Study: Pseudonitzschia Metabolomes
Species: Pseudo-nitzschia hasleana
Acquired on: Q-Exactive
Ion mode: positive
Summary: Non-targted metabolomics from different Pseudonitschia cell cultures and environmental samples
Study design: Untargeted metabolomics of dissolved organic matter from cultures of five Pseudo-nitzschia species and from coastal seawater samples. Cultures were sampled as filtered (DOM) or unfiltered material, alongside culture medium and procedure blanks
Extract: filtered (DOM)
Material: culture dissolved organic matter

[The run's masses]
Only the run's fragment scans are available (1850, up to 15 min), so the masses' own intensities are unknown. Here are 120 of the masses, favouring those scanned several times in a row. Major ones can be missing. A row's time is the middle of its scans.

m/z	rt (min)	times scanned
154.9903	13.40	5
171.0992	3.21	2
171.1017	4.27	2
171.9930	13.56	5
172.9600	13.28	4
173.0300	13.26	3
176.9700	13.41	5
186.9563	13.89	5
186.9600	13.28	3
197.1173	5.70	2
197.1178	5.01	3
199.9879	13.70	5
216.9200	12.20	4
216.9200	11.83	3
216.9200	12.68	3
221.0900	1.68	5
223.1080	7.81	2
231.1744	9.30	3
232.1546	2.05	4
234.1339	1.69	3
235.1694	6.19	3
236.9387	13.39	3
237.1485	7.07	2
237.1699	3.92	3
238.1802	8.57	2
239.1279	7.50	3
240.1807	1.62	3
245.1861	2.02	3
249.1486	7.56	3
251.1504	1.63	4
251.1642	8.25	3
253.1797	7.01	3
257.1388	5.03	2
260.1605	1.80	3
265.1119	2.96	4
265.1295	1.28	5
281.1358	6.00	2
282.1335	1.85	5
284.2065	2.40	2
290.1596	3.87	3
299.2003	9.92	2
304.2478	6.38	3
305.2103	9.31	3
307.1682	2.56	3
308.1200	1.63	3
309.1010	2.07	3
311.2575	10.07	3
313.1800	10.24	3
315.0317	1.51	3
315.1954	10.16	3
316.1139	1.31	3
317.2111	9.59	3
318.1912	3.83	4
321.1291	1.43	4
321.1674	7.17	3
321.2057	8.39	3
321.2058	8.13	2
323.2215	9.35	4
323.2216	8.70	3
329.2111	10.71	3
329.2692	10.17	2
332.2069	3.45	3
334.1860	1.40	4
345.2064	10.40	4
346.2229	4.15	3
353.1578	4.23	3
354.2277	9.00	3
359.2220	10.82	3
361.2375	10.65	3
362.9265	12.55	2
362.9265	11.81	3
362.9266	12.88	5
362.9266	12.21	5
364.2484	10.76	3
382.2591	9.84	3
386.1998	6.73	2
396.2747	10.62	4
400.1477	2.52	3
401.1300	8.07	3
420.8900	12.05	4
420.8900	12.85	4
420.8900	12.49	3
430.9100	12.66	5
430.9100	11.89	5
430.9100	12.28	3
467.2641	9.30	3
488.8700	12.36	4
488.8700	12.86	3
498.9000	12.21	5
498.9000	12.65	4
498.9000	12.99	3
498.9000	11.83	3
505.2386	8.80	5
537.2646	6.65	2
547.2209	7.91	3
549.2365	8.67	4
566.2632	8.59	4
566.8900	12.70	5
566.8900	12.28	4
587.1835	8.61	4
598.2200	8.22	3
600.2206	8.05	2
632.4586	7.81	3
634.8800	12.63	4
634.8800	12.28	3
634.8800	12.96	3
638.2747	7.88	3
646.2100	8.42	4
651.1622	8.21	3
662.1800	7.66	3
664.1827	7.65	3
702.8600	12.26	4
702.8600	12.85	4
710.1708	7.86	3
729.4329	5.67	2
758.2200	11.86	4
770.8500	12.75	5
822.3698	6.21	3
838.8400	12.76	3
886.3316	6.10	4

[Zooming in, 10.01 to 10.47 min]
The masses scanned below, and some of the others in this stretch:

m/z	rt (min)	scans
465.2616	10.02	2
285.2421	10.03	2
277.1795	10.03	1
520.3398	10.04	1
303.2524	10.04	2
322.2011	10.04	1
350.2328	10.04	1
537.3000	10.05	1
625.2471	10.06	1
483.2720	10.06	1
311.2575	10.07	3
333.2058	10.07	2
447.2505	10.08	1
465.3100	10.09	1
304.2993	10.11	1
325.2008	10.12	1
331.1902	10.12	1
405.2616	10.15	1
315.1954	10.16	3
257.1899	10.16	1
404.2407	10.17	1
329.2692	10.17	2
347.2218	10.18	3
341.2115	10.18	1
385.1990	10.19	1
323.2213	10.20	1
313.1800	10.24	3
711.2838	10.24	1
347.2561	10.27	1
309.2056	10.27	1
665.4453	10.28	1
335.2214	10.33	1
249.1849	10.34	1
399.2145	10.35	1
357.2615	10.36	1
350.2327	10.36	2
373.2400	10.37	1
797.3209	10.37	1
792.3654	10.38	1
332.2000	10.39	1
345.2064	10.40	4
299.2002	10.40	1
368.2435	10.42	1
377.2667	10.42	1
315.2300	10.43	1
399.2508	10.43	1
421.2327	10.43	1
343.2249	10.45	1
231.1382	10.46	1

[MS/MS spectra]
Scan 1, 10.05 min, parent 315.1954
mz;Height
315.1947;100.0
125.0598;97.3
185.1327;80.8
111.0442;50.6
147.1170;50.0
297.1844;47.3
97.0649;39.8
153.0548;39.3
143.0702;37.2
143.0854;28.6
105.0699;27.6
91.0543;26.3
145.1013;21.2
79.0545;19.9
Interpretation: The ion is C20H27O3+.
Annotated peaks:
  79.0545 C6H7+
  91.0543 C7H7+
  97.0649 C6H9O+
  105.0699 C8H9+
  111.0442 C6H7O2+
  125.0598 C7H9O2+
  143.0702 C7H11O3+
  143.0854 C11H11+
  145.1013 C11H13+
  147.1170 C11H15+
  153.0548 C8H9O3+
  185.1327 C14H17+
  297.1844 C20H25O2+ loss of H2O
  315.1947 C20H27O3+ precursor

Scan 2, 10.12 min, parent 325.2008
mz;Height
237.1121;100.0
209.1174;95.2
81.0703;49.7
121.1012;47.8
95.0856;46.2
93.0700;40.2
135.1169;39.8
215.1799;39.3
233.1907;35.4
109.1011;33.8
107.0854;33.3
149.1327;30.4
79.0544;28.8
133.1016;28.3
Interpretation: Likely formula C18H28O5 ([M+H]+, ion C18H29O5+).
Annotated peaks:
  79.0544 C6H7+
  81.0703 C6H9+
  93.0700 C7H9+
  95.0856 C7H11+
  107.0854 C8H11+
  109.1011 C8H13+
  121.1012 C9H13+
  133.1016 C10H13+
  135.1169 C10H15+
  149.1327 C11H17+
  209.1174 C12H17O3+
  215.1799 C16H23+
  233.1907 C16H25O+ loss of C2H4O4
  237.1121 C13H17O4+ loss of C5H12O

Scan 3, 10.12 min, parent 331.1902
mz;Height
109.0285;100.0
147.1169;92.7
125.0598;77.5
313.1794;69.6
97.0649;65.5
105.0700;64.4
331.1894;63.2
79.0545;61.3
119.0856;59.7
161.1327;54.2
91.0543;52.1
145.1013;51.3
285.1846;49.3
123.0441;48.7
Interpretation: The ion is C20H27O4+.
Annotated peaks:
  79.0545 C6H7+
  91.0543 C7H7+
  97.0649 C6H9O+
  105.0700 C8H9+
  109.0285 C6H5O2+
  119.0856 C9H11+
  123.0441 C7H7O2+
  125.0598 C7H9O2+
  145.1013 C11H13+
  147.1169 C11H15+
  161.1327 C12H17+
  285.1846 C19H25O2+ loss of CH2O2
  313.1794 C20H25O3+ loss of H2O
  331.1894 C20H27O4+ precursor

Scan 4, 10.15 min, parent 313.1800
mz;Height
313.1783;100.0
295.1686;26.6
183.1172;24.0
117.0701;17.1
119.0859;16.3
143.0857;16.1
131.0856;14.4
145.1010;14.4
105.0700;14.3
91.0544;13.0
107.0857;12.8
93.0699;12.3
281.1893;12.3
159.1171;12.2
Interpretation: The ion is C20H25O3+.
Annotated peaks:
  91.0544 C7H7+
  93.0699 C7H9+
  105.0700 C8H9+
  107.0857 C8H11+
  117.0701 C9H9+
  119.0859 C9H11+
  131.0856 C10H11+
  143.0857 C11H11+
  145.1010 C11H13+
  159.1171 C12H15+
  183.1172 C14H15+
  295.1686 C20H23O2+ loss of H2O
  313.1783 C20H25O3+ precursor

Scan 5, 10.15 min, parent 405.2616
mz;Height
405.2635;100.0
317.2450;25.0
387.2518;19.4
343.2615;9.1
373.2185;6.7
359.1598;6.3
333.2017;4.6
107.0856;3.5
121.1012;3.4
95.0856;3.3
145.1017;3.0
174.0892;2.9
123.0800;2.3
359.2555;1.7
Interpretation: Likely formula C22H38O5 ([M+Na]+, ion C22H38NaO5+). This scan alone may not settle the call.
Annotated peaks:
  95.0856 C7H11+
  107.0856 C8H11+
  121.1012 C9H13+
  123.0800 C8H11O+
  145.1017 C11H13+
  317.2450 C19H34NaO2+ loss of C3H4O3
  343.2615 C21H36NaO2+ loss of CH2O3
  359.2555 C21H36NaO3+ loss of CH2O2
  387.2518 C22H36NaO4+ loss of H2O
  405.2635 C22H38NaO5+ precursor
Candidates for C22H38O5 [M+Na]+, with the chance of each:
  0.04 16,16-dimethyl Prostaglandin E1, CCCCC(C)(C)C(O)C=CC1C(O)CC(=O)C1CCCCCCC(=O)O
  0.03 misoprostol, CCCCC(C)(O)CC=CC1C(O)CC(=O)C1CCCCCCC(=O)OC
  0.03 CCCCC(C)CC(O)C=CC1C(O)CC2CC(CCOCC(=O)O)CC21
  0.90 other

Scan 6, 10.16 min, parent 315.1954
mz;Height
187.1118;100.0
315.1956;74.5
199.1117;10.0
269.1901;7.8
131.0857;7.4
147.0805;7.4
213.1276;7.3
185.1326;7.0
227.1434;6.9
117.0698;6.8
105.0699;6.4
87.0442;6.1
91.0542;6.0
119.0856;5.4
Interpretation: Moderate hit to 1,4a-dimethyl-9-oxo-7-propan-2-yl-3,4,10,10a-tetrahydro-2H-phenanthrene-1-carboxylic acid, c1cc2c(cc1C(C)C)C(=O)CC1C(C)(C(=O)O)CCCC21C; C20H26O3 as [M+H]+. The formula is firmer than the structure. (Lipids and lipid-like molecules / Prenol lipids).
Annotated peaks:
  117.0698 C9H9+
  131.0857 C10H11+
  147.0805 C10H11O+
  185.1326 C14H17+
  187.1118 C13H15O+
  199.1117 C14H15O+
  213.1276 C15H17O+
  227.1434 C16H19O+ loss of C4H8O2
  269.1901 C19H25O+ loss of CH2O2
  315.1956 C20H27O3+ precursor

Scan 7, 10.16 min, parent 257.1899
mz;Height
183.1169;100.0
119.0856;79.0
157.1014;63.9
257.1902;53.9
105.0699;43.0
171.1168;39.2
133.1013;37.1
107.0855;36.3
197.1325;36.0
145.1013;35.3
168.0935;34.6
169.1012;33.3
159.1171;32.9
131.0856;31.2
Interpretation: The ion is C18H25O+.
Annotated peaks:
  105.0699 C8H9+
  107.0855 C8H11+
  119.0856 C9H11+
  131.0856 C10H11+
  133.1013 C10H13+
  145.1013 C11H13+
  157.1014 C12H13+
  159.1171 C12H15+ loss of C6H10O
  168.0935 C13H12+•
  169.1012 C13H13+ loss of C5H12O
  171.1168 C13H15+ loss of C5H10O
  183.1169 C14H15+ loss of C4H10O
  197.1325 C15H17+ loss of C3H8O
  257.1902 C18H25O+ precursor

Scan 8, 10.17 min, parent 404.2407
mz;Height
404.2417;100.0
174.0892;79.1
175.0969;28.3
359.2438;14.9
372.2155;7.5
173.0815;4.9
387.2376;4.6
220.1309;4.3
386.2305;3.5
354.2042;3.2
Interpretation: Best ion formula, uncertain: C21H35NNaO5+. This ion alone may not settle the call.
Annotated peaks:
  173.0815 C8H13O4+
  174.0892 C9H13NNaO+
  175.0969 C8H15O4+
  220.1309 C11H19NNaO2+
  359.2438 C20H34NNaO3+•
  372.2155 C20H31NNaO4+ loss of CH4O
  386.2305 C21H33NNaO4+ loss of H2O
  404.2417 C21H35NNaO5+ precursor

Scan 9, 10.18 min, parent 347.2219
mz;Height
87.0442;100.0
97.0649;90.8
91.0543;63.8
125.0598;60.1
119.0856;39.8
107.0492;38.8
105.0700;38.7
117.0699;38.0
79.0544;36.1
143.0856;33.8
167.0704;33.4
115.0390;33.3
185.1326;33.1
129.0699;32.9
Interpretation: Likely formula C21H30O4 ([M+H]+, ion C21H31O4+).
Annotated peaks:
  79.0544 C6H7+
  87.0442 C4H7O2+
  91.0543 C7H7+
  97.0649 C6H9O+
  105.0700 C8H9+
  107.0492 C7H7O+
  115.0390 C5H7O3+
  117.0699 C9H9+
  119.0856 C9H11+
  125.0598 C7H9O2+
  129.0699 C10H9+
  143.0856 C11H11+
  167.0704 C9H11O3+
  185.1326 C14H17+

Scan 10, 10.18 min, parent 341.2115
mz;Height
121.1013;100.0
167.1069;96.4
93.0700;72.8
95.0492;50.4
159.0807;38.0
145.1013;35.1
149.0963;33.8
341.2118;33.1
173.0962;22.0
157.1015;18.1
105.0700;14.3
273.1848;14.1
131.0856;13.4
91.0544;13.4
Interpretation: The ion is C22H29O3+.
Annotated peaks:
  91.0544 C7H7+
  93.0700 C7H9+
  95.0492 C6H7O+
  105.0700 C8H9+
  121.1013 C9H13+
  131.0856 C10H11+
  145.1013 C11H13+
  149.0963 C10H13O+
  157.1015 C12H13+
  159.0807 C11H11O+
  167.1069 C10H15O2+
  173.0962 C12H13O+
  273.1848 C18H25O2+ loss of C4H4O
  341.2118 C22H29O3+ precursor

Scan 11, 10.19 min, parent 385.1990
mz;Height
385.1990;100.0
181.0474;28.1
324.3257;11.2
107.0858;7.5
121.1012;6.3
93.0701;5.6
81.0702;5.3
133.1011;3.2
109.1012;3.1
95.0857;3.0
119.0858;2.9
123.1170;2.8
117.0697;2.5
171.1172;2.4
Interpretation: Likely formula C21H30O5 ([M+Na]+, ion C21H30NaO5+).
Annotated peaks:
  81.0702 C6H9+
  93.0701 C7H9+
  95.0857 C7H11+
  107.0858 C8H11+
  109.1012 C8H13+
  117.0697 C9H9+
  119.0858 C9H11+
  121.1012 C9H13+
  123.1170 C9H15+
  133.1011 C10H13+
  171.1172 C13H15+
  181.0474 C7H10NaO4+
  385.1990 C21H30NaO5+ precursor

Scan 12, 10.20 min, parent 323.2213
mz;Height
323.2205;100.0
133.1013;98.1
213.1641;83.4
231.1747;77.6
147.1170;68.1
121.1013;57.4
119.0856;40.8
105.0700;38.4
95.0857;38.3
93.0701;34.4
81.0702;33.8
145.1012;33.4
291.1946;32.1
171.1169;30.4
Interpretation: The ion is C19H31O4+.
Annotated peaks:
  81.0702 C6H9+
  93.0701 C7H9+
  95.0857 C7H11+
  105.0700 C8H9+
  119.0856 C9H11+
  121.1013 C9H13+
  133.1013 C10H13+
  145.1012 C11H13+
  147.1170 C11H15+
  171.1169 C13H15+
  213.1641 C16H21+
  231.1747 C16H23O+ loss of C3H8O3
  291.1946 C18H27O3+ loss of CH4O
  323.2205 C19H31O4+ precursor

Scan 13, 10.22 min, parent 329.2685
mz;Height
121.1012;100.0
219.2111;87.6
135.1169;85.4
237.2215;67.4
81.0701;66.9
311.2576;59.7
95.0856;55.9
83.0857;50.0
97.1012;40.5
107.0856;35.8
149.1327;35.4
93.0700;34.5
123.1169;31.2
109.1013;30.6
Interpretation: The ion is C19H37O4+. Class: Glycerolipids.
Annotated peaks:
  81.0701 C6H9+
  83.0857 C6H11+
  93.0700 C7H9+
  95.0856 C7H11+
  97.1012 C7H13+
  107.0856 C8H11+
  109.1013 C8H13+
  121.1012 C9H13+
  123.1169 C9H15+
  135.1169 C10H15+
  149.1327 C11H17+
  219.2111 C16H27+
  237.2215 C16H29O+ loss of C3H8O3
  311.2576 C19H35O3+ loss of H2O

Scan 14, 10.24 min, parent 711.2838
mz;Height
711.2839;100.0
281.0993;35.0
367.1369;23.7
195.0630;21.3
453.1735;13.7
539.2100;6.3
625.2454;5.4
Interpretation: The ion is C32H48NaO16+.
Annotated peaks:
  195.0630 C8H12NaO4+
  281.0993 C12H18NaO6+
  367.1369 C16H24NaO8+
  453.1735 C20H30NaO10+
  539.2100 C24H36NaO12+
  625.2454 C28H42NaO14+ loss of C4H6O2
  711.2839 C32H48NaO16+ precursor

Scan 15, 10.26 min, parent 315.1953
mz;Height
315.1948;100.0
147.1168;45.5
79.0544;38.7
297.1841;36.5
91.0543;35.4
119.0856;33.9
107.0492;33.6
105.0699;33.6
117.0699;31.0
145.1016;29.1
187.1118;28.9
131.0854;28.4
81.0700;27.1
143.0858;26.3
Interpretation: The ion is C20H27O3+.
Annotated peaks:
  79.0544 C6H7+
  81.0700 C6H9+
  91.0543 C7H7+
  105.0699 C8H9+
  107.0492 C7H7O+
  117.0699 C9H9+
  119.0856 C9H11+
  131.0854 C10H11+
  143.0858 C11H11+
  145.1016 C11H13+
  147.1168 C11H15+
  187.1118 C13H15O+
  297.1841 C20H25O2+ loss of H2O
  315.1948 C20H27O3+ precursor

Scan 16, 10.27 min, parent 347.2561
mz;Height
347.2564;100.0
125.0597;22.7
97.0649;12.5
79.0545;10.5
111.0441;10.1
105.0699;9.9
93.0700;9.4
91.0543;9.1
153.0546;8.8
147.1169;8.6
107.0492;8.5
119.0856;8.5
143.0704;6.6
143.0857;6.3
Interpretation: Best ion formula, uncertain: C22H35O3+.
Annotated peaks:
  79.0545 C6H7+
  91.0543 C7H7+
  93.0700 C7H9+
  97.0649 C6H9O+
  105.0699 C8H9+
  107.0492 C7H7O+
  111.0441 C6H7O2+
  119.0856 C9H11+
  125.0597 C7H9O2+
  143.0704 C7H11O3+
  143.0857 C11H11+
  147.1169 C11H15+
  153.0546 C8H9O3+
  347.2564 C22H35O3+ precursor

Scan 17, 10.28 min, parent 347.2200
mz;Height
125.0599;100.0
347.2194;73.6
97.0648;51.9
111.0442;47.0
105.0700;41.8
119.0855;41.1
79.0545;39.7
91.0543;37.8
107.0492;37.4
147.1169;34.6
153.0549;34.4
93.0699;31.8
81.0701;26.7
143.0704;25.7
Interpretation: Likely formula C21H30O4 ([M+H]+, ion C21H31O4+).
Annotated peaks:
  79.0545 C6H7+
  81.0701 C6H9+
  91.0543 C7H7+
  93.0699 C7H9+
  97.0648 C6H9O+
  105.0700 C8H9+
  107.0492 C7H7O+
  111.0442 C6H7O2+
  119.0855 C9H11+
  125.0599 C7H9O2+
  143.0704 C7H11O3+
  147.1169 C11H15+
  153.0549 C8H9O3+
  347.2194 C21H31O4+ precursor

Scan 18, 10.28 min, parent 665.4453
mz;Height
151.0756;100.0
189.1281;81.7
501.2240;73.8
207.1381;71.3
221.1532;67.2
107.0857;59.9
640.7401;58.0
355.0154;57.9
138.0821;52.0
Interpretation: Tentatively CCCCCCCCCCOCCOCCOCCOCCOCCOCCOCCOCCOCCOCCOCCO or a related isomer (C32H66O12, [M+Na]+). Class: Organooxygen compounds. This ion alone may not settle the call.
Annotated peaks:
  107.0857 C8H11+
  151.0756 C9H11O2+
  189.1281 C13H17O+
  207.1381 C13H19O2+
  221.1532 C14H21O2+

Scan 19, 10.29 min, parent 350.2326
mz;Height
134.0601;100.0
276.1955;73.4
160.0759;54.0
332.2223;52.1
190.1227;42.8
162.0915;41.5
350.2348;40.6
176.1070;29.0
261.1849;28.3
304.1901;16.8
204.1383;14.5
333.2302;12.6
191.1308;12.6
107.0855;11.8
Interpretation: The ion is C20H32NO4+.
Annotated peaks:
  107.0855 C8H11+
  134.0601 C8H8NO+
  160.0759 C10H10NO+
  162.0915 C10H12NO+
  176.1070 C11H14NO+
  190.1227 C12H16NO+
  191.1308 C12H17NO+•
  204.1383 C13H18NO+
  261.1849 C17H25O2+ loss of C3H7NO2
  276.1955 C17H26NO2+ loss of C3H6O2
  304.1901 C18H26NO3+ loss of C2H6O
  332.2223 C20H30NO3+ loss of H2O
  333.2302 C20H31NO3+•
  350.2348 C20H32NO4+ precursor

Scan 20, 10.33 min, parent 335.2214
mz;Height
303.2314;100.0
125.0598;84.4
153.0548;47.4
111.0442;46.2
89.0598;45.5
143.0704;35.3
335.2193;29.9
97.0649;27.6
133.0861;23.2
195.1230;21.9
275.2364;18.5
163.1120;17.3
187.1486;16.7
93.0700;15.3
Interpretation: The ion is C20H31O4+.
Annotated peaks:
  93.0700 C7H9+
  97.0649 C6H9O+
  111.0442 C6H7O2+
  125.0598 C7H9O2+
  143.0704 C7H11O3+
  153.0548 C8H9O3+
  163.1120 C11H15O+
  187.1486 C14H19+
  335.2193 C20H31O4+ precursor

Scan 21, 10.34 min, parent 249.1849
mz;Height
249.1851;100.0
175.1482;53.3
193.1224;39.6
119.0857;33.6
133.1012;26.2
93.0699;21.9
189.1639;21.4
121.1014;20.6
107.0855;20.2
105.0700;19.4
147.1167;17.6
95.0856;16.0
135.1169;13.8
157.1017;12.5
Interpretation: The ion is C16H25O2+.
Annotated peaks:
  93.0699 C7H9+
  95.0856 C7H11+
  105.0700 C8H9+
  107.0855 C8H11+
  119.0857 C9H11+
  121.1014 C9H13+
  133.1012 C10H13+
  135.1169 C10H15+
  147.1167 C11H15+
  175.1482 C13H19+ loss of C3H6O2
  189.1639 C14H21+ loss of C2H4O2
  193.1224 C12H17O2+ loss of C4H8
  249.1851 C16H25O2+ precursor

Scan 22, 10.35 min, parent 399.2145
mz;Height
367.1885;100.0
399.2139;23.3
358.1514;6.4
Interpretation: Likely formula C22H32O5 ([M+Na]+, ion C22H32NaO5+).
Annotated peaks:
  367.1885 C21H28NaO4+ loss of CH4O
  399.2139 C22H32NaO5+ precursor

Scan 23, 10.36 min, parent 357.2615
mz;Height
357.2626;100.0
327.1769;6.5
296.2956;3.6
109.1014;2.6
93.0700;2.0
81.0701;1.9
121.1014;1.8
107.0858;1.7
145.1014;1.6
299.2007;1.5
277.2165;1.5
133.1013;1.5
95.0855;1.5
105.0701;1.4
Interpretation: Likely formula C18H38O5 ([M+Na]+, ion C18H38NaO5+). Class: Organooxygen compounds. This ion alone may not settle the call.
Annotated peaks:
  81.0701 C6H9+
  93.0700 C7H9+
  95.0855 C7H11+
  105.0701 C8H9+
  107.0858 C8H11+
  109.1014 C8H13+
  121.1014 C9H13+
  133.1013 C10H13+
  145.1014 C11H13+
  357.2626 C18H38NaO5+ precursor

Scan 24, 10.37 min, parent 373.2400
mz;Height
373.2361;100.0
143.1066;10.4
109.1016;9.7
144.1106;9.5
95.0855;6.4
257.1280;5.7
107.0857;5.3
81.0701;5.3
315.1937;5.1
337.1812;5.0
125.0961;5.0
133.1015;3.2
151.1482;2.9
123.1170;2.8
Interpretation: Small ions: 151.1482 C11H19+, 143.1066 C8H15O2+, 133.1015 C10H13+, 125.0961 C8H13O+, 123.1170 C9H15+, 109.1016 C8H13+, 107.0857 C8H11+, 95.0855 C7H11+, 81.0701 C6H9+.

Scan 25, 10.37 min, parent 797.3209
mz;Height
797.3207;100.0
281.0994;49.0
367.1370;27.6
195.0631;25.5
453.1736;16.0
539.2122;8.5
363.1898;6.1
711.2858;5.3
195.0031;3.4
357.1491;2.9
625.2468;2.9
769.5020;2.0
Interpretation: Likely formula C36H54O18 ([M+Na]+, ion C36H54NaO18+). Class: Carboxylic acids and derivatives.
Annotated peaks:
  195.0631 C8H12NaO4+
  281.0994 C12H18NaO6+
  357.1491 C24H21O3+
  367.1370 C16H24NaO8+
  453.1736 C20H30NaO10+
  625.2468 C28H42NaO14+
  797.3207 C36H54NaO18+ precursor
Candidates for C36H54O18 [M+Na]+, with the chance of each:
  0.18 CC1CC(=O)OC(C)CC(=O)OC(C)CC(=O)OC(C)CC(=O)OC(C)CC(=O)OC(C)CC(=O)OC(C)CC(=O)OC(C)CC(=O)OC(C)CC(=O)O1 (in silico)
  0.82 other

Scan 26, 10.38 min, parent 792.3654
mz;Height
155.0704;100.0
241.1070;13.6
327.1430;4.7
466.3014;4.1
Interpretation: Elutes with scan 25, and together they fit one molecule, C36H54O18, as [M+Na]+ there and [M+NH4]+ here. The ion is then C36H58NO18+.
Annotated peaks:
  155.0704 C8H11O3+
  241.1070 C12H17O5+
  327.1430 C16H23O7+
  466.3014 C22H44NO9+
Candidates for C36H54O18 [M+NH4]+, with the chance of each:
  0.19 CC1CC(=O)OC(C)CC(=O)OC(C)CC(=O)OC(C)CC(=O)OC(C)CC(=O)OC(C)CC(=O)OC(C)CC(=O)OC(C)CC(=O)OC(C)CC(=O)O1 (in silico)
  0.81 other

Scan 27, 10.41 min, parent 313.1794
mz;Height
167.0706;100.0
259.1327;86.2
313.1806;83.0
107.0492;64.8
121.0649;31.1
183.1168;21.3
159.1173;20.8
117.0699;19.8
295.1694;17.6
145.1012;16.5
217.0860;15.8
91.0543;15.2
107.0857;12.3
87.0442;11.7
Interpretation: Best ion formula, uncertain: C20H25O3+.
Annotated peaks:
  87.0442 C4H7O2+
  91.0543 C7H7+
  107.0492 C7H7O+
  107.0857 C8H11+
  117.0699 C9H9+
  121.0649 C8H9O+
  145.1012 C11H13+
  159.1173 C12H15+
  167.0706 C9H11O3+
  183.1168 C14H15+
  217.0860 C13H13O3+ loss of C7H12
  259.1327 C16H19O3+ loss of C4H6
  295.1694 C20H23O2+ loss of H2O
  313.1806 C20H25O3+ precursor

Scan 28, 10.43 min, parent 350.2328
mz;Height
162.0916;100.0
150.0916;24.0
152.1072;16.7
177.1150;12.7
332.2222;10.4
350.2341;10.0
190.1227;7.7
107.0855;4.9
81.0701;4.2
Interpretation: The ion is C20H32NO4+.
Annotated peaks:
  81.0701 C6H9+
  107.0855 C8H11+
  150.0916 C9H12NO+
  152.1072 C9H14NO+
  162.0916 C10H12NO+
  190.1227 C12H16NO+
  332.2222 C20H30NO3+ loss of H2O
  350.2341 C20H32NO4+ precursor

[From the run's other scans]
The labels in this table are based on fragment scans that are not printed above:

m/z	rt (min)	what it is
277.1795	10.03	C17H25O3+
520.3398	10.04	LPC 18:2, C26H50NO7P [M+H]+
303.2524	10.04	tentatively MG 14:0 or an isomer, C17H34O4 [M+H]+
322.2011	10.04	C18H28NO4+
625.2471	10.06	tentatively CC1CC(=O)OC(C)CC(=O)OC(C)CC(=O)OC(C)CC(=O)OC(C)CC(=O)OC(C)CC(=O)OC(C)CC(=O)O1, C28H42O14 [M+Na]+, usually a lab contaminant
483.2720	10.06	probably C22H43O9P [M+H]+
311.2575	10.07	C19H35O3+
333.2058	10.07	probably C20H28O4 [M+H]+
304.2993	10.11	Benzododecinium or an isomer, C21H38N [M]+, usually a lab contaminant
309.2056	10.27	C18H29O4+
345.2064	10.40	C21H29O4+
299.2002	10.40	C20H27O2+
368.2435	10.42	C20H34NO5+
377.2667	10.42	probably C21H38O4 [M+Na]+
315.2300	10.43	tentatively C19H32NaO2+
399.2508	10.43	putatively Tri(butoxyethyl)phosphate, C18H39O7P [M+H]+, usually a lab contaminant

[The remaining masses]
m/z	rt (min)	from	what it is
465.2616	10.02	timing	probably [M+H-H2O]+ of the molecule that gives 483.2720 (C22H43O9P)
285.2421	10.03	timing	probably [M+H-H2O]+ of the molecule that gives 303.2524 (tentatively MG 14:0 or an isomer)
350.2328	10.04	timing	probably [M+NH4]+ of the molecule that gives 333.2058 (C20H28O4)
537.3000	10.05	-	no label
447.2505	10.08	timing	probably [M+H-2H2O]+ of the molecule that gives 483.2720 (C22H43O9P)
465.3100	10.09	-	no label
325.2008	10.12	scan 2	probably C18H28O5 [M+H]+
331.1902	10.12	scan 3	C20H27O4+
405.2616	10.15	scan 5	probably C22H38O5 [M+Na]+
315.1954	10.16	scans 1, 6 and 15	tentatively 1,4a-dimethyl-9-oxo-7-propan-2-yl-3,4,10,10a-tetrahydro-2H-phenanthrene-1-carboxylic acid or an isomer, C20H26O3 [M+H]+
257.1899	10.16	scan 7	C18H25O+
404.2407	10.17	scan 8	tentatively C21H35NNaO5+
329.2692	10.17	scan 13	C19H37O4+
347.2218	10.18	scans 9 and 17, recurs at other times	probably C21H30O4 [M+H]+ (perhaps background, or a peak's tail)
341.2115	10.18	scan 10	C22H29O3+
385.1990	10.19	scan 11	probably C21H30O5 [M+Na]+
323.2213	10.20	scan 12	C19H31O4+
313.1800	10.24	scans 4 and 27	C20H25O3+
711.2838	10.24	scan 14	C32H48NaO16+
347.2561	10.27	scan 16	tentatively C22H35O3+
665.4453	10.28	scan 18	tentatively CCCCCCCCCCOCCOCCOCCOCCOCCOCCOCCOCCOCCOCCOCCO or an isomer, C32H66O12 [M+Na]+, usually a lab contaminant
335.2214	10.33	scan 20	C20H31O4+
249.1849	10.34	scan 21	C16H25O2+
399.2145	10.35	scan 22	probably C22H32O5 [M+Na]+
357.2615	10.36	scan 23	probably C18H38O5 [M+Na]+
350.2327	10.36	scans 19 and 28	C20H32NO4+
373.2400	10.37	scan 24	no label
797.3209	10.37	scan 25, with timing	probably [M+Na]+ of the molecule that gives 792.3654 (C36H54O18)
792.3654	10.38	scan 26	probably C36H54O18 [M+NH4]+
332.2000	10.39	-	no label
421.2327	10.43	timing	probably [M+Na]+ of the molecule that gives 399.2508 (putatively Tri(butoxyethyl)phosphate), usually a lab contaminant
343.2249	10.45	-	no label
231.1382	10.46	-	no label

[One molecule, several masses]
- At 10.04 min, 2 masses probably come from one molecule, tentatively MG 14:0 or an isomer (C17H34O4): 303.2524 [M+H]+ and 285.2421 [M+H-H2O]+.
- At 10.06 min, 3 masses probably come from one molecule, C22H43O9P: 483.2720 [M+H]+, 465.2616 [M+H-H2O]+ and 447.2505 [M+H-2H2O]+.
- At 10.07 min, 2 masses probably come from one molecule, C20H28O4: 333.2058 [M+H]+ and 350.2328 [M+NH4]+.
- At 10.38 min, 2 masses probably come from one molecule, C36H54O18: 792.3654 [M+NH4]+ and 797.3209 [M+Na]+.
- At 10.43 min, 2 masses probably come from one molecule, putatively Tri(butoxyethyl)phosphate (C18H39O7P), usually a lab contaminant: 399.2508 [M+H]+ and 421.2327 [M+Na]+.